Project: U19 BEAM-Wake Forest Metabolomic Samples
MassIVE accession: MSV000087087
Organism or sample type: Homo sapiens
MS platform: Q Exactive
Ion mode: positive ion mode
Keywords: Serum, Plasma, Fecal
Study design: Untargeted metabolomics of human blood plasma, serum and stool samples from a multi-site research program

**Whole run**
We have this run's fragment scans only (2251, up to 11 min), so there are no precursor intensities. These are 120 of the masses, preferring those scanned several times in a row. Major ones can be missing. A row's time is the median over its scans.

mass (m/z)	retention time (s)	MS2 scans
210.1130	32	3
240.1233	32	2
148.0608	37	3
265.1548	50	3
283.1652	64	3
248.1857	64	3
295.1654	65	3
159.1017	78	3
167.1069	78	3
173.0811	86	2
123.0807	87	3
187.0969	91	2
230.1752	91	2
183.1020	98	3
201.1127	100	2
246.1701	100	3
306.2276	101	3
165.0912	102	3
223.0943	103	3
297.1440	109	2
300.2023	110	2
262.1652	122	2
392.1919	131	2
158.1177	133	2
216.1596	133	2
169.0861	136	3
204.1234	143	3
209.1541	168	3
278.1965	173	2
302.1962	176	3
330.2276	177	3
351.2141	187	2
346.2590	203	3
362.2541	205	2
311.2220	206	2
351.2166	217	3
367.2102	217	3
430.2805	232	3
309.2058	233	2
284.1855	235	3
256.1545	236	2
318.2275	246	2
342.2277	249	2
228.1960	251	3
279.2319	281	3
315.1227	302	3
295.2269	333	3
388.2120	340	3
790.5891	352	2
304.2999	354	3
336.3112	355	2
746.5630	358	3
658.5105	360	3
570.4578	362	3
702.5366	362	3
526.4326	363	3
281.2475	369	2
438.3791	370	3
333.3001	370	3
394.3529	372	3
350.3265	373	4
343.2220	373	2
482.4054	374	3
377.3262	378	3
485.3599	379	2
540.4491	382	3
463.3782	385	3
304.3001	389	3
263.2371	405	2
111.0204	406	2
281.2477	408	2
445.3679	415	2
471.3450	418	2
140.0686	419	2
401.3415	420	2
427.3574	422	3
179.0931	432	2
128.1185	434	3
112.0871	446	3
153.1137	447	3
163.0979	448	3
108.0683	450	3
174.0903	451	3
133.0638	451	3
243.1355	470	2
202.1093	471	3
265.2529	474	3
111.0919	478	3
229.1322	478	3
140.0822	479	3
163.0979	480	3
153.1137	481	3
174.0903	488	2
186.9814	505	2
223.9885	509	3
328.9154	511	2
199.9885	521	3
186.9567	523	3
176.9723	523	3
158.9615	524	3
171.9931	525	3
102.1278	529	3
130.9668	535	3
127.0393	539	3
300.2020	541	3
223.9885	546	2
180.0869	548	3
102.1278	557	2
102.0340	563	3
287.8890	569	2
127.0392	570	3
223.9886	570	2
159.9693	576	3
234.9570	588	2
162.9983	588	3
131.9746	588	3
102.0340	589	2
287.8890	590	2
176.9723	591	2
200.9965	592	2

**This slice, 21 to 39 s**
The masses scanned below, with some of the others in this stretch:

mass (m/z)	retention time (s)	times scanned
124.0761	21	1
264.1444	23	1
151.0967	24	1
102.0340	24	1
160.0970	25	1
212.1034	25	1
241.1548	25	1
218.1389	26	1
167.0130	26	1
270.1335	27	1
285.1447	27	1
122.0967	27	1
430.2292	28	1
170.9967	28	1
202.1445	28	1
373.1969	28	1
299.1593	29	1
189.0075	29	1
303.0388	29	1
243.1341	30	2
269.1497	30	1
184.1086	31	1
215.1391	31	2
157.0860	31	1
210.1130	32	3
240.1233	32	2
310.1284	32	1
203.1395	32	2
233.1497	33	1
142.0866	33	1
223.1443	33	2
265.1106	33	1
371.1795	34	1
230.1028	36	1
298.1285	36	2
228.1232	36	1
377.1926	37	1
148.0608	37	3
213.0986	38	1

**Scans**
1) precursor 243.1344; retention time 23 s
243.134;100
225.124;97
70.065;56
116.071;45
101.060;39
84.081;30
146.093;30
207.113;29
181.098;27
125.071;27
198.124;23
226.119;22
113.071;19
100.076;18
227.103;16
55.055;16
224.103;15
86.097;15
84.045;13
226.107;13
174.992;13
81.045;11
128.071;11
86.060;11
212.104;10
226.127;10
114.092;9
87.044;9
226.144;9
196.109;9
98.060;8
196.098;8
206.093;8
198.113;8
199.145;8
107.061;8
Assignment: Ion C11H19N2O4+, likely [M+H]+ of C11H18N2O4; structure open. Class: Carboxylic acids and derivatives.
Annotated peaks: 55.055 C4H7+; 70.065 C4H8N+; 81.045 C4H5N2+; 84.045 C4H6NO+; 84.081 C5H10N+; 86.060 C4H8NO+; 86.097 C5H12N+; 87.044 C4H7O2+; 98.060 C5H8NO+; 100.076 C5H10NO+; 101.060 C5H9O2+; 107.061 C6H7N2+; 113.071 C5H9N2O+; 114.092 C6H12NO+; 116.071 C5H10NO2+; 125.071 C6H9N2O+; 128.071 C6H10NO2+; 181.098 C9H13N2O2+ (C2H6O2 lost); 196.098 C10H14NO3+ (CH5NO lost); 198.113 C10H16NO3+ (CH3NO lost); 199.145 C10H19N2O2+ (CO2 lost); 207.113 C11H15N2O2+ (2 H2O lost); 225.124 C11H17N2O3+ (H2O lost); 226.107 C11H16NO4+ (NH3 lost); 227.103 C10H15N2O4+ (CH4 lost); 243.134 C11H19N2O4+ precursor

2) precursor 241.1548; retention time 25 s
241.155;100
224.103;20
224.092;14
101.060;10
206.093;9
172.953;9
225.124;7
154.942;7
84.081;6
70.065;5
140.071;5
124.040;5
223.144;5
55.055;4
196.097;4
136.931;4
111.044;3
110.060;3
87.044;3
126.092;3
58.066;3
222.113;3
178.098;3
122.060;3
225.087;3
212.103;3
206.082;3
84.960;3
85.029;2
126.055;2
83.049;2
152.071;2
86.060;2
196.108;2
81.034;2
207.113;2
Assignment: Tentative composition C12H21N2O3+. This scan alone may not settle the call.
Annotated peaks: 55.055 C4H7+; 58.066 C3H8N+; 70.065 C4H8N+; 81.034 C5H5O+; 83.049 C5H7O+; 84.081 C5H10N+; 85.029 C4H5O2+; 86.060 C4H8NO+; 87.044 C4H7O2+; 101.060 C5H9O2+; 110.060 C6H8NO+; 111.044 C6H7O2+; 122.060 C7H8NO+; 124.040 C6H6NO2+; 126.055 C6H8NO2+; 126.092 C7H12NO+; 140.071 C7H10NO2+; 152.071 C8H10NO2+ (C4H11NO lost); 196.097 C10H14NO3+ (C2H7N lost); 207.113 C11H15N2O2+; 223.144 C12H19N2O2+ (H2O lost); 225.124 C11H17N2O3+ (CH4 lost); 241.155 C12H21N2O3+ precursor

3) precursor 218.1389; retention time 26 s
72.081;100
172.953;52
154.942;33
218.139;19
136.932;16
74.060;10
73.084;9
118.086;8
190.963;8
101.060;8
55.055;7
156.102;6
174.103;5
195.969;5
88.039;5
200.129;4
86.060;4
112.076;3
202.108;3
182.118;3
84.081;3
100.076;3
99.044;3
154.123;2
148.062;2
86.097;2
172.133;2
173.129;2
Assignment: Ion formula C10H20NO4+; adduct and structure open.

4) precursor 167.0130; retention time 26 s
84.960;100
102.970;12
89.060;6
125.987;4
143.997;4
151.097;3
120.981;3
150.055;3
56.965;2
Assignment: Reads as inorganic or metal-containing ion.

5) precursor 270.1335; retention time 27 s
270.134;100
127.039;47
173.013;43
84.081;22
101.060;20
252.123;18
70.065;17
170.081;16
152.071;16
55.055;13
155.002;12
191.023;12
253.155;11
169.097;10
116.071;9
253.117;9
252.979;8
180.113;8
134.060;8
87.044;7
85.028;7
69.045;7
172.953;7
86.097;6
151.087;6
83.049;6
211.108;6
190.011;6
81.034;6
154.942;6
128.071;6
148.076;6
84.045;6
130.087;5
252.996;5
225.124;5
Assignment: Tentative composition C13H20NO5+.
Annotated peaks: 55.055 C4H7+; 70.065 C4H8N+; 81.034 C5H5O+; 83.049 C5H7O+; 84.045 C4H6NO+; 84.081 C5H10N+; 85.028 C4H5O2+; 86.097 C5H12N+; 87.044 C4H7O2+; 101.060 C5H9O2+; 116.071 C5H10NO2+; 127.039 C6H7O3+; 128.071 C6H10NO2+; 130.087 C6H12NO2+; 134.060 C8H8NO+; 148.076 C9H10NO+; 152.071 C8H10NO2+; 170.081 C8H12NO3+; 252.123 C13H18NO4+ (H2O lost); 270.134 C13H20NO5+ precursor

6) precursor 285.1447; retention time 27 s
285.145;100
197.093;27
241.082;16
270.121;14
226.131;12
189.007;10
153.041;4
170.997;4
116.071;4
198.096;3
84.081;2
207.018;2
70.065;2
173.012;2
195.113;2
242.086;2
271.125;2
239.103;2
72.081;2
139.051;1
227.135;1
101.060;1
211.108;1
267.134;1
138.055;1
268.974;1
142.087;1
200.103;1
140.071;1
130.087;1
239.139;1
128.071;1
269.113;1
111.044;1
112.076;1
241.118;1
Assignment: [M+H]+ of C13H20N2O5, probably Palythene, CC=CN=C1CC(O)(CO)CC(NCC(=O)O)=C1OC. Class: Carboxylic acids and derivatives.
Annotated peaks: 70.065 C4H8N+; 72.081 C4H10N+; 84.081 C5H10N+; 101.060 C5H9O2+; 116.071 C5H10NO2+; 138.055 C7H8NO2+; 139.051 C6H7N2O2+; 142.087 C7H12NO2+; 195.113 C10H15N2O2+ (C3H6O3 lost); 197.093 C9H13N2O3+ (C4H8O2 lost); 211.108 C10H15N2O3+ (C3H6O2 lost); 226.131 C11H18N2O3+•; 239.103 C11H15N2O4+ (C2H6O lost); 241.082 C10H13N2O5+ (C3H8 lost); 267.134 C13H19N2O4+ (H2O lost); 270.121 C12H18N2O5+•; 285.145 C13H21N2O5+ precursor
Possible structures for C13H20N2O5 [M+H]+ (probability): Palythene, CC=CN=C1CC(O)(CO)CC(NCC(=O)O)=C1OC: 0.70; COC1=C(NCC(=O)O)CCCCCC1=NCC(=O)O: 0.04; something else: 0.26

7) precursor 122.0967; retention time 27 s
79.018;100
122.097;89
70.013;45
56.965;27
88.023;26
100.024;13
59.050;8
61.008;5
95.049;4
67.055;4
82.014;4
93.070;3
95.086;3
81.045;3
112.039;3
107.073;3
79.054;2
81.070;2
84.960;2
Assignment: Ion formula C8H12N+; adduct and structure open. This scan alone may not settle the call. Some main peaks are unassigned, so the spectrum may be mixed.

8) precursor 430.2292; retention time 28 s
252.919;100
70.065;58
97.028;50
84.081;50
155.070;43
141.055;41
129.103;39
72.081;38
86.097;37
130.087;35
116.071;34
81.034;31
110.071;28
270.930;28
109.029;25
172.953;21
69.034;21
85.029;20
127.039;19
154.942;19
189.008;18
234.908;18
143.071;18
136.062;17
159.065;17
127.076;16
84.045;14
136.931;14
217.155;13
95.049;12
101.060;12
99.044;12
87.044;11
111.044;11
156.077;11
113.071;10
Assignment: Small ions: 159.065 C7H11O4+, 156.077 C6H10N3O2+, 155.070 C8H11O3+, 143.071 C7H11O3+, 141.055 C7H9O3+, 136.062 C5H6N5+, 130.087 C6H12NO2+, 129.103 C6H13N2O+, 127.076 C7H11O2+, 127.039 C6H7O3+, 116.071 C5H10NO2+, 113.071 C5H9N2O+, 111.044 C6H7O2+, 110.071 C5H8N3+, 109.029 C6H5O2+, 101.060 C5H9O2+, 99.044 C5H7O2+, 97.028 C5H5O2+, 95.049 C6H7O+, 87.044 C4H7O2+, 86.097 C5H12N+, 85.029 C4H5O2+, 84.081 C5H10N+, 84.045 C4H6NO+, 81.034 C5H5O+, 72.081 C4H10N+, 70.065 C4H8N+, 69.034 C4H5O+. Commonly read as 136.062 (protonated adenine), 110.071 (histidine immonium), 86.097 (leucine or isoleucine immonium), though other structures fit. No formula scored well. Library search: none.

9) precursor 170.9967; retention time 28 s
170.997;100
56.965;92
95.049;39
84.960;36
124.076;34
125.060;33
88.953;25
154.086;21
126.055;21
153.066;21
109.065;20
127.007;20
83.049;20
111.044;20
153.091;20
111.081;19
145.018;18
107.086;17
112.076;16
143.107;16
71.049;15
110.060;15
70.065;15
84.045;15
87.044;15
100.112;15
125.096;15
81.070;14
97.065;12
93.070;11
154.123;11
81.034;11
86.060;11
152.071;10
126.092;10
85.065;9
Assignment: Losses from the precursor: CO2 to 127.007. No formula scored well. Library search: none.

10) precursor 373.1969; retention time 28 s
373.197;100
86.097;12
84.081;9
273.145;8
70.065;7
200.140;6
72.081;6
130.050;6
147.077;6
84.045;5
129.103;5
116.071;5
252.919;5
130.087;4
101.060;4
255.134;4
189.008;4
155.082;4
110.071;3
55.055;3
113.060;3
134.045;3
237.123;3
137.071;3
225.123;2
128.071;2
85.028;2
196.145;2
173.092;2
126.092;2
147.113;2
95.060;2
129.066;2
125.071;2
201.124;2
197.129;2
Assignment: Small ions: 173.092 C7H13N2O3+, 155.082 C7H11N2O2+, 147.113 C6H15N2O2+, 147.077 C5H11N2O3+, 137.071 C7H9N2O+, 130.087 C6H12NO2+, 130.050 C5H8NO3+, 129.103 C6H13N2O+, 129.066 C5H9N2O2+, 128.071 C6H10NO2+, 126.092 C7H12NO+, 125.071 C6H9N2O+, 116.071 C5H10NO2+, 113.060 C6H9O2+, 110.071 C5H8N3+, 101.060 C5H9O2+, 95.060 C5H7N2+, 86.097 C5H12N+, 85.028 C4H5O2+, 84.081 C5H10N+, 84.045 C4H6NO+, 72.081 C4H10N+, 70.065 C4H8N+, 55.055 C4H7+. Commonly read as 110.071 (histidine immonium), 86.097 (leucine or isoleucine immonium), 84.081 (lysine or pipecolate immonium), though other structures fit. Tentative formulas, best first: C17H29N2O7+ 0.34. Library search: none.

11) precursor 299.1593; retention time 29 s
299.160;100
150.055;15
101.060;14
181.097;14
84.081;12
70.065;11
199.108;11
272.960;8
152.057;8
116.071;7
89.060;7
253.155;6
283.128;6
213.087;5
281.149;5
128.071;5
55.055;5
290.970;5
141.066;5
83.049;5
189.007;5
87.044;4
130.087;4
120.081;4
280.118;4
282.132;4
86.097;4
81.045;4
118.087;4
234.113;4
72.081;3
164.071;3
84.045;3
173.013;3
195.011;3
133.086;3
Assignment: Tentative composition C14H23N2O5+. This scan alone may not settle the call.
Annotated peaks: 55.055 C4H7+; 70.065 C4H8N+; 72.081 C4H10N+; 81.045 C4H5N2+; 83.049 C5H7O+; 84.045 C4H6NO+; 84.081 C5H10N+; 86.097 C5H12N+; 87.044 C4H7O2+; 89.060 C4H9O2+; 101.060 C5H9O2+; 116.071 C5H10NO2+; 118.087 C5H12NO2+; 120.081 C8H10N+; 128.071 C6H10NO2+; 130.087 C6H12NO2+; 133.086 C6H13O3+; 141.066 C6H9N2O2+; 150.055 C8H8NO2+; 164.071 C9H10NO2+; 181.097 C9H13N2O2+; 199.108 C9H15N2O3+; 213.087 C9H13N2O4+ (C5H10O lost); 234.113 C13H16NO3+; 253.155 C13H21N2O3+ (CH2O2 lost); 283.128 C13H19N2O5+ (CH4 lost); 299.160 C14H23N2O5+ precursor

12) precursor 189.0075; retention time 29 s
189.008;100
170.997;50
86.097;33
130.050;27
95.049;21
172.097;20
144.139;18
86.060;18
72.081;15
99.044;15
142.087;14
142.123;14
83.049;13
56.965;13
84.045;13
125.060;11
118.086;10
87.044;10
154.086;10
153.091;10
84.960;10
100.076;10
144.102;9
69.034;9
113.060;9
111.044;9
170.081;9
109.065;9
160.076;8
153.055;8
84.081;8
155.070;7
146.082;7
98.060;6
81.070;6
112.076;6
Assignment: Losses from the precursor: H2O to 170.997, C5H8O4 to 56.965. Small ions: 111.044 C6H7O2+, 84.045 C4H6NO+, 69.034 C4H5O+. Commonly read as 84.045 (glutamate or glutamine fragment), though other structures fit. No formula scored well. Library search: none.

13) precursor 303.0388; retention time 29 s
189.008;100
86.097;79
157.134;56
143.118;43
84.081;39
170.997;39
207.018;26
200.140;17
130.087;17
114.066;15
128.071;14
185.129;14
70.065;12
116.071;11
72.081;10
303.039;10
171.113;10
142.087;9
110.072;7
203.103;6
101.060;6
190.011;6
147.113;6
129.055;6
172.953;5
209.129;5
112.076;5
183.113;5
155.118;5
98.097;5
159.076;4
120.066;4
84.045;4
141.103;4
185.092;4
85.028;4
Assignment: Losses from the precursor: C5H8O4 to 170.997. Small ions: 129.055 C6H9O3+, 128.071 C6H10NO2+, 116.071 C5H10NO2+, 114.066 C4H8N3O+, 112.076 C6H10NO+, 110.072 C5H8N3+, 101.060 C5H9O2+, 86.097 C5H12N+, 84.081 C5H10N+, 72.081 C4H10N+, 70.065 C4H8N+. Commonly read as 86.097 (leucine or isoleucine immonium), 84.081 (lysine or pipecolate immonium), though other structures fit. No formula scored well. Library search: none.

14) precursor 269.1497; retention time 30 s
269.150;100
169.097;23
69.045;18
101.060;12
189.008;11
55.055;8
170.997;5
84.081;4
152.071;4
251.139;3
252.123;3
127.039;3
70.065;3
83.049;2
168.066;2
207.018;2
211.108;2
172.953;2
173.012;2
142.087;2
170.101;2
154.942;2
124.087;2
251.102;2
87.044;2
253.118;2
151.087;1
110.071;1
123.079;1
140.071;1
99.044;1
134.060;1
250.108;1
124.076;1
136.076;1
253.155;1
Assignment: Ion C13H21N2O4+, likely [M+H]+ of C13H20N2O4; structure open. This scan alone may not settle the call.
Annotated peaks: 55.055 C4H7+; 69.045 C3H5N2+; 70.065 C4H8N+; 83.049 C5H7O+; 84.081 C5H10N+; 87.044 C4H7O2+; 99.044 C5H7O2+; 101.060 C5H9O2+; 124.076 C7H10NO+; 127.039 C6H7O3+; 134.060 C8H8NO+; 136.076 C8H10NO+; 140.071 C7H10NO2+; 142.087 C7H12NO2+; 151.087 C8H11N2O+; 152.071 C8H10NO2+; 168.066 C8H10NO3+; 169.097 C8H13N2O2+; 211.108 C10H15N2O3+ (C3H6O lost); 251.139 C13H19N2O3+ (H2O lost); 252.123 C13H18NO4+ (NH3 lost); 253.118 C12H17N2O4+ (CH4 lost); 269.150 C13H21N2O4+ precursor

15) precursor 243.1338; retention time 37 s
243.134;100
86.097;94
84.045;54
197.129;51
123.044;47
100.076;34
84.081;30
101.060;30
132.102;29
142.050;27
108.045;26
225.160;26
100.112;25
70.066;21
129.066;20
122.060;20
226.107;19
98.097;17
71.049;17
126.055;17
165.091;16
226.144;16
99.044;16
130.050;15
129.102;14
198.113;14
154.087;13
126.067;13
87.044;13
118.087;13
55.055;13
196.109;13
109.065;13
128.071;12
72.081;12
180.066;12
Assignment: Ion formula C11H19N2O4+; adduct and structure open.
Annotated peaks: 55.055 C4H7+; 70.066 C4H8N+; 71.049 C4H7O+; 72.081 C4H10N+; 84.045 C4H6NO+; 84.081 C5H10N+; 86.097 C5H12N+; 87.044 C4H7O2+; 98.097 C6H12N+; 99.044 C5H7O2+; 100.076 C5H10NO+; 100.112 C6H14N+; 101.060 C5H9O2+; 108.045 C6H6NO+; 109.065 C7H9O+; 118.087 C5H12NO2+; 122.060 C7H8NO+; 123.044 C7H7O2+; 126.055 C6H8NO2+; 128.071 C6H10NO2+; 129.066 C5H9N2O2+; 129.102 C6H13N2O+; 130.050 C5H8NO3+; 132.102 C6H14NO2+; 142.050 C6H8NO3+; 154.087 C8H12NO2+ (C3H7NO2 lost); 165.091 C10H13O2+ (CH6N2O2 lost); 180.066 C9H10NO3+; 197.129 C10H17N2O2+ (CH2O2 lost); 198.113 C10H16NO3+ (CH3NO lost); 226.107 C11H16NO4+ (NH3 lost); 243.134 C11H19N2O4+ precursor

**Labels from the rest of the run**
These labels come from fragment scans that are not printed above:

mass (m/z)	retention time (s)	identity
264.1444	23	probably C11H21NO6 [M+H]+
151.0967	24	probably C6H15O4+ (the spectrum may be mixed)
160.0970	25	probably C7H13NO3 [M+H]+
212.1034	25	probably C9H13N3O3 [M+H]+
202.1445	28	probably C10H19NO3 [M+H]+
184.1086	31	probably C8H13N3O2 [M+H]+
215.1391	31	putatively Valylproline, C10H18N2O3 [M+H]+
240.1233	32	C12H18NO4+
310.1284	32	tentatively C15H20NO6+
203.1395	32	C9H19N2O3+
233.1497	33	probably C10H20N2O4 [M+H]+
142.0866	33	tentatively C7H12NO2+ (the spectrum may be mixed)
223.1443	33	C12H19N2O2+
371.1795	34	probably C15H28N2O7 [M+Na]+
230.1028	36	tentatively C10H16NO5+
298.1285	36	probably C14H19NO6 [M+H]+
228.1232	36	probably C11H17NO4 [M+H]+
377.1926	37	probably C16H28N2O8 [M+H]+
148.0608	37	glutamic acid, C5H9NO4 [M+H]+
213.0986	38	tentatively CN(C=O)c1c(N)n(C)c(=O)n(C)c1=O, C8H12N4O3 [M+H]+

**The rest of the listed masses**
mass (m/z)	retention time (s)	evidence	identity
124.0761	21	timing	probably [M+H-2H2O]+ of the molecule that gives 160.0970 (C7H13NO3)
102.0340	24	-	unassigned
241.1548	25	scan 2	tentatively C12H21N2O3+
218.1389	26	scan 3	probably C10H20NO4+
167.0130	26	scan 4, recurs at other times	probably an inorganic or metal-containing ion (perhaps background, or a peak's tail)
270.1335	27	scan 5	tentatively C13H20NO5+
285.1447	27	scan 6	likely Palythene, C13H20N2O5 [M+H]+
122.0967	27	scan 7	probably C8H12N+ (the spectrum may be mixed)
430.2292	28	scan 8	unassigned
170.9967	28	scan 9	unassigned
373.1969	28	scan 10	unassigned
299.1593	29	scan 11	tentatively C14H23N2O5+
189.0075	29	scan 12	unassigned
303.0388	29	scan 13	unassigned
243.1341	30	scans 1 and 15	probably C11H18N2O4 [M+H]+
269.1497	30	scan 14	probably C13H20N2O4 [M+H]+
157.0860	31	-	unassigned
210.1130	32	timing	probably [M+H-H2O]+ of the molecule that gives 228.1232 (C11H17NO4)
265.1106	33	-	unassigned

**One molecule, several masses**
- At 25 s, 2 masses probably come from one molecule, C7H13NO3: 160.0970 [M+H]+ and 124.0761 [M+H-2H2O]+.
- At 36 s, 2 masses probably come from one molecule, C11H17NO4: 228.1232 [M+H]+ and 210.1130 [M+H-H2O]+.